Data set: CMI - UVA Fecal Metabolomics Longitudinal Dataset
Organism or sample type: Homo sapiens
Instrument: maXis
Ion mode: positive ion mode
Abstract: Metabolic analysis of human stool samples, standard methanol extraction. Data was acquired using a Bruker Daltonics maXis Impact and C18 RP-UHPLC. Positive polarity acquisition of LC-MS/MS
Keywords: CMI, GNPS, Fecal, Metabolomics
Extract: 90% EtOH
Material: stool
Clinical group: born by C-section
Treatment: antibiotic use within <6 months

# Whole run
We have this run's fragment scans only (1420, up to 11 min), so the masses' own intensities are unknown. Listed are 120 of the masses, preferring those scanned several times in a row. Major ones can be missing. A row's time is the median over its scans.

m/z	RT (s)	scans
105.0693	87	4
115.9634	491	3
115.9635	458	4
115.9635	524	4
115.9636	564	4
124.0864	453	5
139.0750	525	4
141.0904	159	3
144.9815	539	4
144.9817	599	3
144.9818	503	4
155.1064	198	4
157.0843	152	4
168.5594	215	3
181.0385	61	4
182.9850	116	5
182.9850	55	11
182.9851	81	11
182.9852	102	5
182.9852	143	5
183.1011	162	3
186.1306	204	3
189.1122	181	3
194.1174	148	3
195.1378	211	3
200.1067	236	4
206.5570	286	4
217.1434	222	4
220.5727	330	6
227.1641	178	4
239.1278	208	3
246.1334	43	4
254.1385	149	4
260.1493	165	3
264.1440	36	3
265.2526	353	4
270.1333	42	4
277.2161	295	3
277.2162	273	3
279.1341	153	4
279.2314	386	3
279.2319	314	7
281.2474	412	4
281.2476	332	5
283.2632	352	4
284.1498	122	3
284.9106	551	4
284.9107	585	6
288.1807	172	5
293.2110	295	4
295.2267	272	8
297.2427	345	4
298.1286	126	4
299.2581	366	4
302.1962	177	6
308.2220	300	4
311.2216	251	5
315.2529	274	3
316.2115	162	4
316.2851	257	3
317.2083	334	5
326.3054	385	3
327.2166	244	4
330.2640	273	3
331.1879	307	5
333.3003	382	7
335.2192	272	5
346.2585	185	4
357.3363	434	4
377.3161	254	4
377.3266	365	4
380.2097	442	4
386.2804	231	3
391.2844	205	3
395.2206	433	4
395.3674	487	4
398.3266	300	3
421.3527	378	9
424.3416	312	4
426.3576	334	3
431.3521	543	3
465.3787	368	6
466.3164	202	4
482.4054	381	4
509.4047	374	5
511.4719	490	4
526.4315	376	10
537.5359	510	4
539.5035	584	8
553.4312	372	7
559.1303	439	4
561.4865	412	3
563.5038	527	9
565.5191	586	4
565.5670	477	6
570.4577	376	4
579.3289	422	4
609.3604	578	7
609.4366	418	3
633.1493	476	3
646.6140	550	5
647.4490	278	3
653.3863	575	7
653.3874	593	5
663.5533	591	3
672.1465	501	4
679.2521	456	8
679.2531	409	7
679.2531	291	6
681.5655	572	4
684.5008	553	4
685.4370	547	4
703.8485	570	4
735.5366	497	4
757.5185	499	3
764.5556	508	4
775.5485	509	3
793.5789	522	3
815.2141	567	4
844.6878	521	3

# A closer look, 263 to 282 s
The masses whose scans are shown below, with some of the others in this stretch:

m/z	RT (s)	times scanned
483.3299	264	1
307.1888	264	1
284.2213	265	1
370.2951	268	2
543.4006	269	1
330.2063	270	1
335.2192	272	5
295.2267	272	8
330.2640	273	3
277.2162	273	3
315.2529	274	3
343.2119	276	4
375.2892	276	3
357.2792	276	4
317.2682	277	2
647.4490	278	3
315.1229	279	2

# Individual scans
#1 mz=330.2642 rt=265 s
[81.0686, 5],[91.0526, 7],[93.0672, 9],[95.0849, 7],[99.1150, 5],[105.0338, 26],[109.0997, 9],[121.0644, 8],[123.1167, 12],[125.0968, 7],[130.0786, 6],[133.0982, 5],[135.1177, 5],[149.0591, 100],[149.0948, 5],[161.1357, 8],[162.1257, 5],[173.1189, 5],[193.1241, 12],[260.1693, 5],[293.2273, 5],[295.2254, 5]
Best ion formula, uncertain: C18H36NO4+. Confidence 0.88.
Peaks: 81.0686: C6H9+ | 95.0849: C7H11+ | 105.0338: C7H5O+ | 109.0997: C8H13+ | 121.0644: C8H9O+ | 123.1167: C9H15+ | 149.0591: C9H9O2+ | 149.0948: C10H13O+ | 295.2254: C18H31O3+ (H2O + NH3 lost)

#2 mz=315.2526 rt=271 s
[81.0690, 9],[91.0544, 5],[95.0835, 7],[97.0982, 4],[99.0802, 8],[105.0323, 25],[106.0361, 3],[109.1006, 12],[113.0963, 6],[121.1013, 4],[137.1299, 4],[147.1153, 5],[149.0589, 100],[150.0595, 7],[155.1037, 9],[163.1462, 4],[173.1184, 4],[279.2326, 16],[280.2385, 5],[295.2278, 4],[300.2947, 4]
Best ion formula, uncertain: C18H35O4+.

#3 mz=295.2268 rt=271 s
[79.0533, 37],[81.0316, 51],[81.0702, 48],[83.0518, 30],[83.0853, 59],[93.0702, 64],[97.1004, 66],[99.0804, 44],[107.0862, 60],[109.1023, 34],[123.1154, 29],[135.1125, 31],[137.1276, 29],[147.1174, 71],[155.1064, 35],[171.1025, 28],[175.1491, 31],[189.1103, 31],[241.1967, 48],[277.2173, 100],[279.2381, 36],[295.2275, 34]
Composition C18H31O3+; not identified further. A better scan would help confirm this.

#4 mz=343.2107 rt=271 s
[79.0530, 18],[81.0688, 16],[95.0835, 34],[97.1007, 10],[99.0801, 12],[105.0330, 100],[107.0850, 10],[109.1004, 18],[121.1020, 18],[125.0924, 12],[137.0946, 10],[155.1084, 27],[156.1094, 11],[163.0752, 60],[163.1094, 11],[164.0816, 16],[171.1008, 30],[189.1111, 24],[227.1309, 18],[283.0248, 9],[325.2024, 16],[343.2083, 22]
Best ion formula, uncertain: C18H31O6+. This spectrum alone may not be enough to confirm it. Confidence 0.57.
Peaks: 79.0530: C6H7+ | 81.0688: C6H9+ | 97.1007: C7H13+ | 99.0801: C6H11O+ | 105.0330: C7H5O+ | 107.0850: C8H11+ | 109.1004: C8H13+ | 137.0946: C9H13O+ | 163.0752: C10H11O2+ | 164.0816: C10H12O2+• | 171.1008: C9H15O3+ (C9H16O3 lost) | 189.1111: C9H17O4+ (C9H14O2 lost) | 343.2083: C18H31O6+ precursor

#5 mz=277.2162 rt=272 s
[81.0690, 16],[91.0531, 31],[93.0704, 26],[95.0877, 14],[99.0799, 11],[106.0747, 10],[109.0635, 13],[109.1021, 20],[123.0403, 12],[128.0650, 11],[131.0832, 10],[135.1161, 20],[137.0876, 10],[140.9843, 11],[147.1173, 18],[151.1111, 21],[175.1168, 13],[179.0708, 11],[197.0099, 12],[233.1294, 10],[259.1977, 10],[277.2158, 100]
Composition C18H29O2+; not identified further.

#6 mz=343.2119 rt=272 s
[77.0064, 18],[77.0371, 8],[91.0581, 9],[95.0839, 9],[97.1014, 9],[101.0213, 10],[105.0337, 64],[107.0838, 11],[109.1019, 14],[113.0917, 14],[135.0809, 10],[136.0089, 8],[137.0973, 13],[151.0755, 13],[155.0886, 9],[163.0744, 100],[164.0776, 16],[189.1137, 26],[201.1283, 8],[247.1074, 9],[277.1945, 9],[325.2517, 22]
Fragments with one fitting formula: 151.0755 C9H11O2+, 135.0809 C9H11O+, 97.1014 C7H13+. No confident formula. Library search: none.

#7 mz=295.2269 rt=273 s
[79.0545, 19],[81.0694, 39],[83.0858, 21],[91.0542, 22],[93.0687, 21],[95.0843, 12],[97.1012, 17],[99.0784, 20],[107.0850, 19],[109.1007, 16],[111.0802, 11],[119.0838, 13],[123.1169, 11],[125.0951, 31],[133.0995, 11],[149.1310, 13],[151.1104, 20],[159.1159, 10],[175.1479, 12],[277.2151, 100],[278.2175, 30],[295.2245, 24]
Composition C18H31O3+; not identified further. Confidence 1.00.
Peaks: 79.0545: C6H7+ | 81.0694: C6H9+ | 83.0858: C6H11+ | 91.0542: C7H7+ | 93.0687: C7H9+ | 95.0843: C7H11+ | 97.1012: C7H13+ (C11H18O3 lost) | 107.0850: C8H11+ (C10H20O3 lost) | 109.1007: C8H13+ (C10H18O3 lost) | 111.0802: C7H11O+ (C11H20O2 lost) | 123.1169: C9H15+ (C9H16O3 lost) | 125.0951: C8H13O+ (C10H18O2 lost) | 149.1310: C11H17+ (C7H14O3 lost) | 151.1104: C10H15O+ (C8H16O2 lost) | 159.1159: C12H15+ | 175.1479: C13H19+ (C5H12O3 lost) | 277.2151: C18H29O2+ (H2O lost) | 295.2245: C18H31O3+ precursor

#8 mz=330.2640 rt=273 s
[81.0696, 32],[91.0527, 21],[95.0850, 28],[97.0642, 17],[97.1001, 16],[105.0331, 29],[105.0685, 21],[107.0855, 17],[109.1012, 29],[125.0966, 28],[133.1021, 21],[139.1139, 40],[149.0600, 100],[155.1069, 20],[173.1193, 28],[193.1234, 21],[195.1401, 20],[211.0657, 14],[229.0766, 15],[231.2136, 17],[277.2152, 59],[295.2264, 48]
Composition C18H36NO4+; not identified further. Confidence 0.99.
Peaks: 81.0696: C6H9+ | 95.0850: C7H11+ | 97.0642: C6H9O+ | 97.1001: C7H13+ | 105.0331: C7H5O+ | 105.0685: C8H9+ | 107.0855: C8H11+ | 109.1012: C8H13+ | 125.0966: C8H13O+ | 149.0600: C9H9O2+ | 155.1069: C9H15O2+ (C9H21NO2 lost) | 173.1193: C12H15N+• | 277.2152: C18H29O2+ (2 H2O + NH3 lost) | 295.2264: C18H31O3+ (H2O + NH3 lost)

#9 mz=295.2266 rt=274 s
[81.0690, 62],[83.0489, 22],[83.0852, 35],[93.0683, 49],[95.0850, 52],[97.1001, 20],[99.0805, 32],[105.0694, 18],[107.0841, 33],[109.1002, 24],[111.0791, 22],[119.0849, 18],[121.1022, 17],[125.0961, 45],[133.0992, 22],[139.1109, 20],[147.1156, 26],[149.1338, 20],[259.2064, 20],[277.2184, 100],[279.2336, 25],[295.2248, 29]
Composition C18H31O3+; not identified further. Confidence 1.00.
Peaks: 81.0690: C6H9+ | 83.0489: C5H7O+ | 83.0852: C6H11+ | 95.0850: C7H11+ | 97.1001: C7H13+ (C11H18O3 lost) | 99.0805: C6H11O+ (C12H20O2 lost) | 105.0694: C8H9+ (C10H22O3 lost) | 107.0841: C8H11+ (C10H20O3 lost) | 109.1002: C8H13+ (C10H18O3 lost) | 111.0791: C7H11O+ (C11H20O2 lost) | 119.0849: C9H11+ (C9H20O3 lost) | 125.0961: C8H13O+ (C10H18O2 lost) | 139.1109: C9H15O+ (C9H16O2 lost) | 147.1156: C11H15+ (C7H16O3 lost) | 295.2248: C18H31O3+ precursor

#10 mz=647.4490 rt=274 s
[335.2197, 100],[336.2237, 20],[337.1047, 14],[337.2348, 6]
Composition C36H64NaO8+; not identified further. Confidence 0.98.

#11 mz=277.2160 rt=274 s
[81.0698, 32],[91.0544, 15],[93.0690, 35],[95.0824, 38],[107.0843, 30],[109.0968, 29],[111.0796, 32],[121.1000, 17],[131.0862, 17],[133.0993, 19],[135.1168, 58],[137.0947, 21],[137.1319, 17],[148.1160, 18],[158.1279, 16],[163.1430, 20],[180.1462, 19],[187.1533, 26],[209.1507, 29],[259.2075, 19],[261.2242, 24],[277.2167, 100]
Fragments with one fitting formula: 137.1319 C10H17+, 135.1168 C10H15+, 121.1000 C9H13+, 93.0690 C7H9+, 91.0544 C7H7+, 81.0698 C6H9+. No confident formula. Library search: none.

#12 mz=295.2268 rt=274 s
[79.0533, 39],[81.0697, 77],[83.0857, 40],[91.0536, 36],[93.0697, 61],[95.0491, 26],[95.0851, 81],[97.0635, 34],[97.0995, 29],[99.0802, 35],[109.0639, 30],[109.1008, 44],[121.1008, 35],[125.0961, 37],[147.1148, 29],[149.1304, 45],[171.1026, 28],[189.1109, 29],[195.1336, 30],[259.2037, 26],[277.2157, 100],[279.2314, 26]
Composition C18H31O3+; not identified further. Confidence 1.00.
Peaks: 79.0533: C6H7+ | 81.0697: C6H9+ | 83.0857: C6H11+ | 91.0536: C7H7+ | 93.0697: C7H9+ | 95.0491: C6H7O+ | 95.0851: C7H11+ | 97.0635: C6H9O+ (C12H22O2 lost) | 99.0802: C6H11O+ (C12H20O2 lost) | 109.0639: C7H9O+ (C11H22O2 lost) | 109.1008: C8H13+ (C10H18O3 lost) | 121.1008: C9H13+ (C9H18O3 lost) | 125.0961: C8H13O+ (C10H18O2 lost) | 259.2037: C18H27O+ (2 H2O lost) | 277.2157: C18H29O2+ (H2O lost)

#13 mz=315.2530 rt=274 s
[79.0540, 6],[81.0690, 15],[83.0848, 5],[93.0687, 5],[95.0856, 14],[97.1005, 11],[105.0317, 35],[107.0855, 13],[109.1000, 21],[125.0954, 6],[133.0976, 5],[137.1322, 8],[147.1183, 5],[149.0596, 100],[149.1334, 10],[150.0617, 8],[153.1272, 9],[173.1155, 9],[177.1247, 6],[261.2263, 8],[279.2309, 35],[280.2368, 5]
Composition C18H35O4+; not identified further.

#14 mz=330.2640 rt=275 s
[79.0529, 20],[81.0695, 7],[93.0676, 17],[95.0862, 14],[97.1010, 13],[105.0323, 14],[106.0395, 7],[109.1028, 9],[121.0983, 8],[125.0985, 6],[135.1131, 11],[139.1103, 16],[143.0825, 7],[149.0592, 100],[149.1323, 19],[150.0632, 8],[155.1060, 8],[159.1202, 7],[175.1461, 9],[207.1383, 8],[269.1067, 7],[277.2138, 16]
Composition C18H36NO4+; not identified further. Confidence 0.94.
Peaks: 79.0529: C6H7+ | 81.0695: C6H9+ | 95.0862: C7H11+ | 97.1010: C7H13+ | 105.0323: C7H5O+ | 139.1103: C9H15O+ (C9H21NO3 lost) | 149.0592: C9H9O2+ | 149.1323: C11H17+ | 155.1060: C9H15O2+ (C9H21NO2 lost) | 277.2138: C18H29O2+ (2 H2O + NH3 lost)

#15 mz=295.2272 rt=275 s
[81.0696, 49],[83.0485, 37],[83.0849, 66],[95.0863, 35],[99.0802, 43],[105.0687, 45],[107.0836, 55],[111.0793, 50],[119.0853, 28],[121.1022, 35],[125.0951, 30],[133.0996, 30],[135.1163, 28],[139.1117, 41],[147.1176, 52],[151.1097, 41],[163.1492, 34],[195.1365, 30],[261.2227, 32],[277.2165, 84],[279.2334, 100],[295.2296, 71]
Mass differences fit H2O to 277.2165. Fragments with one fitting formula: 139.1117 C9H15O+, 135.1163 C10H15+, 119.0853 C9H11+, 105.0687 C8H9+, 83.0849 C6H11+, 81.0696 C6H9+. No confident formula. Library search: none.

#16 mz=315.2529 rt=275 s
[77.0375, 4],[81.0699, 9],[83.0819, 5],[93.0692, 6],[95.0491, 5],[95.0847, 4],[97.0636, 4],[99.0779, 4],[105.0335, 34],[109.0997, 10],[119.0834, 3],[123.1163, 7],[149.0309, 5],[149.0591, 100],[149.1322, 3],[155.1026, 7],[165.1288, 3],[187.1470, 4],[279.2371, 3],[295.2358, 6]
Best ion formula, uncertain: C18H35O4+.

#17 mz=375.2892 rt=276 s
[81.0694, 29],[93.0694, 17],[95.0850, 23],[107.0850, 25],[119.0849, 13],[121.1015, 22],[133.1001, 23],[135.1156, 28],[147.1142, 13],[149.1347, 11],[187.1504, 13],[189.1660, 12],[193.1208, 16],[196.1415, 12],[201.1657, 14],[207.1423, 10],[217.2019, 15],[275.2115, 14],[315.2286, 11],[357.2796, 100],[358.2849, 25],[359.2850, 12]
Composition C24H39O3+; not identified further. Confidence 1.00. Class: Steroids and steroid derivatives.
Peaks: 81.0694: C6H9+ | 93.0694: C7H9+ | 95.0850: C7H11+ | 107.0850: C8H11+ | 119.0849: C9H11+ | 121.1015: C9H13+ | 133.1001: C10H13+ | 135.1156: C10H15+ | 193.1208: C12H17O2+ (C12H22O lost) | 315.2286: C21H31O2+ (C3H8O lost) | 357.2796: C24H37O2+ (H2O lost)

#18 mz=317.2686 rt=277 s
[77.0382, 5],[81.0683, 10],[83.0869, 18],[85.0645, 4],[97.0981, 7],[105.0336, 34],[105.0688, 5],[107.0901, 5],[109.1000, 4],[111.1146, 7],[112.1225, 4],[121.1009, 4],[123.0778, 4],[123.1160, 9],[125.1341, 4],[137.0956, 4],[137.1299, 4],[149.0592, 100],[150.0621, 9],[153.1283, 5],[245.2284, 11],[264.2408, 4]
Tentative formulas, best first: C18H37O4+, score 0.56. The first would be C18H36O4 as [M+H]+. Assuming C18H37O4+: fragment formulas: 123.1160 C9H15+, 121.1009 C9H13+, 109.1000 C8H13+, 105.0688 C8H9+, 77.0382 C6H5+. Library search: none.

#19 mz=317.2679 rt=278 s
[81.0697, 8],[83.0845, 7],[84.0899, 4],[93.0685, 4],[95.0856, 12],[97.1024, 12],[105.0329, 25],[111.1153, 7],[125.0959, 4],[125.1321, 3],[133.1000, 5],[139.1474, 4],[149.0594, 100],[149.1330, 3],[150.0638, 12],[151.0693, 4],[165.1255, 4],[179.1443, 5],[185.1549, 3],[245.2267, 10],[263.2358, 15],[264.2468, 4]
Composition C18H37O4+; not identified further.

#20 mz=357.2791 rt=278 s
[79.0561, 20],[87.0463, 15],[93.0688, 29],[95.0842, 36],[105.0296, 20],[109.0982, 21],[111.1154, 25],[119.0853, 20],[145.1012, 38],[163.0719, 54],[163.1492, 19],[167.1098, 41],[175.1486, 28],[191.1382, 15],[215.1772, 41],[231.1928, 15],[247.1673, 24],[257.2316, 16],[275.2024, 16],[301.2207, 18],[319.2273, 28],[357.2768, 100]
Best ion formula, uncertain: C24H37O2+. Some main peaks are unassigned, so the spectrum may be mixed.

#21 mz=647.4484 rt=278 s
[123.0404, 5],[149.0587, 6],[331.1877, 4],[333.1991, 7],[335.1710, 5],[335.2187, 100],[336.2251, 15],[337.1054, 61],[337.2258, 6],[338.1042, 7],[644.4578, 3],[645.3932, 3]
Composition C36H64NaO8+; not identified further. Confidence 0.98.
Peaks: 123.0404: C5H8NaO2+ | 149.0587: C9H9O2+

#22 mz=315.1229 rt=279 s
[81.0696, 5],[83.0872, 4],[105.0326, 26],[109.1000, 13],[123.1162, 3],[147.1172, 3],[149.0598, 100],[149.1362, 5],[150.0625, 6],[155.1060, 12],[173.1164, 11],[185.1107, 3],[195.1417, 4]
[M+H]+ of C18H18O5; best candidate, uncertain: Diethylene glycol dibenzoate, O=C(OCCOCCOC(=O)c1ccccc1)c1ccccc1. Confidence 0.60.
Peaks: 81.0696: C6H9+ | 105.0326: C7H5O+ | 109.1000: C8H13+ | 149.0598: C9H9O2+ (C9H10O3 lost)
Candidates for C18H18O5 [M+H]+, with the chance of each: 0.60 Diethylene glycol dibenzoate, O=C(OCCOCCOC(=O)c1ccccc1)c1ccccc1 | 0.40 none of these

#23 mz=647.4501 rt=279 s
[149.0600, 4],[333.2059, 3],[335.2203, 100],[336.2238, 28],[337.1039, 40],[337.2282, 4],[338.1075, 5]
Composition C36H64NaO8+; not identified further. Confidence 0.98.
Peaks: 149.0600: C9H9O2+ | 335.2203: C20H31O4+

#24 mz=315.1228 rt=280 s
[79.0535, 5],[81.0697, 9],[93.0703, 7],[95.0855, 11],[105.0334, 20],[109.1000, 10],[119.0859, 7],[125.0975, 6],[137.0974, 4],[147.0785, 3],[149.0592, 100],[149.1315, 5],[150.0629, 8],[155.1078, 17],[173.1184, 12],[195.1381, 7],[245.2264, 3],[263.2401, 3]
C18H19O5+; most likely C18H18O5 as [M+H]+. No structure assigned. Confidence 0.87.
Peaks: 79.0535: C6H7+ | 81.0697: C6H9+ | 93.0703: C7H9+ | 95.0855: C7H11+ | 105.0334: C7H5O+ | 109.1000: C8H13+ | 119.0859: C9H11+ (C9H8O5 lost) | 149.0592: C9H9O2+ (C9H10O3 lost)
Candidates for C18H18O5 [M+H]+, with the chance of each: 0.26 Diethylene glycol dibenzoate, O=C(OCCOCCOC(=O)c1ccccc1)c1ccccc1 | 0.74 none of these

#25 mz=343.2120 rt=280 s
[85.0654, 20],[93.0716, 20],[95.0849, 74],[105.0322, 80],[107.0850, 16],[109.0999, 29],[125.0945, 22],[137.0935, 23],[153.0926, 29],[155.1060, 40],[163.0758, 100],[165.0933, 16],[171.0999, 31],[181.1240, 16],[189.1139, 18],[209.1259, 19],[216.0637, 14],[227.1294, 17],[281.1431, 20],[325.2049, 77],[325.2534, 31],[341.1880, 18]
[M+H]+ of C18H30O6; best candidate, uncertain: COC1COC(=O)CCCC(C)C(OC)COC(=O)CC=CC1C.

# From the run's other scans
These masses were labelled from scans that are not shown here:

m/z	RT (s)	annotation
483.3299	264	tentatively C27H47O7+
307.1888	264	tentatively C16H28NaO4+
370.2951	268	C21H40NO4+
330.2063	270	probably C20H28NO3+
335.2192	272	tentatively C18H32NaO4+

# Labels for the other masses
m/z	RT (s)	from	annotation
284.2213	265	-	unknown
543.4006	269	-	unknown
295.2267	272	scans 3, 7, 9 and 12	probably C18H31O3+
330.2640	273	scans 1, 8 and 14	tentatively C18H36NO4+
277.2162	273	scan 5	probably C18H29O2+
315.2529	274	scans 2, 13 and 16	tentatively C18H35O4+
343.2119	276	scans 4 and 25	tentatively COC1COC(=O)CCCC(C)C(OC)COC(=O)CC=CC1C, C18H30O6 [M+H]+
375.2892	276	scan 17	C24H39O3+
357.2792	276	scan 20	tentatively C24H37O2+ (the spectrum may be mixed)
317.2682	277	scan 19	probably C18H37O4+
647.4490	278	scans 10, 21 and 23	C36H64NaO8+
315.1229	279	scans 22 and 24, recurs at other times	tentatively Diethylene glycol dibenzoate, C18H18O5 [M+H]+, usually a lab contaminant (perhaps background, or a peak's tail)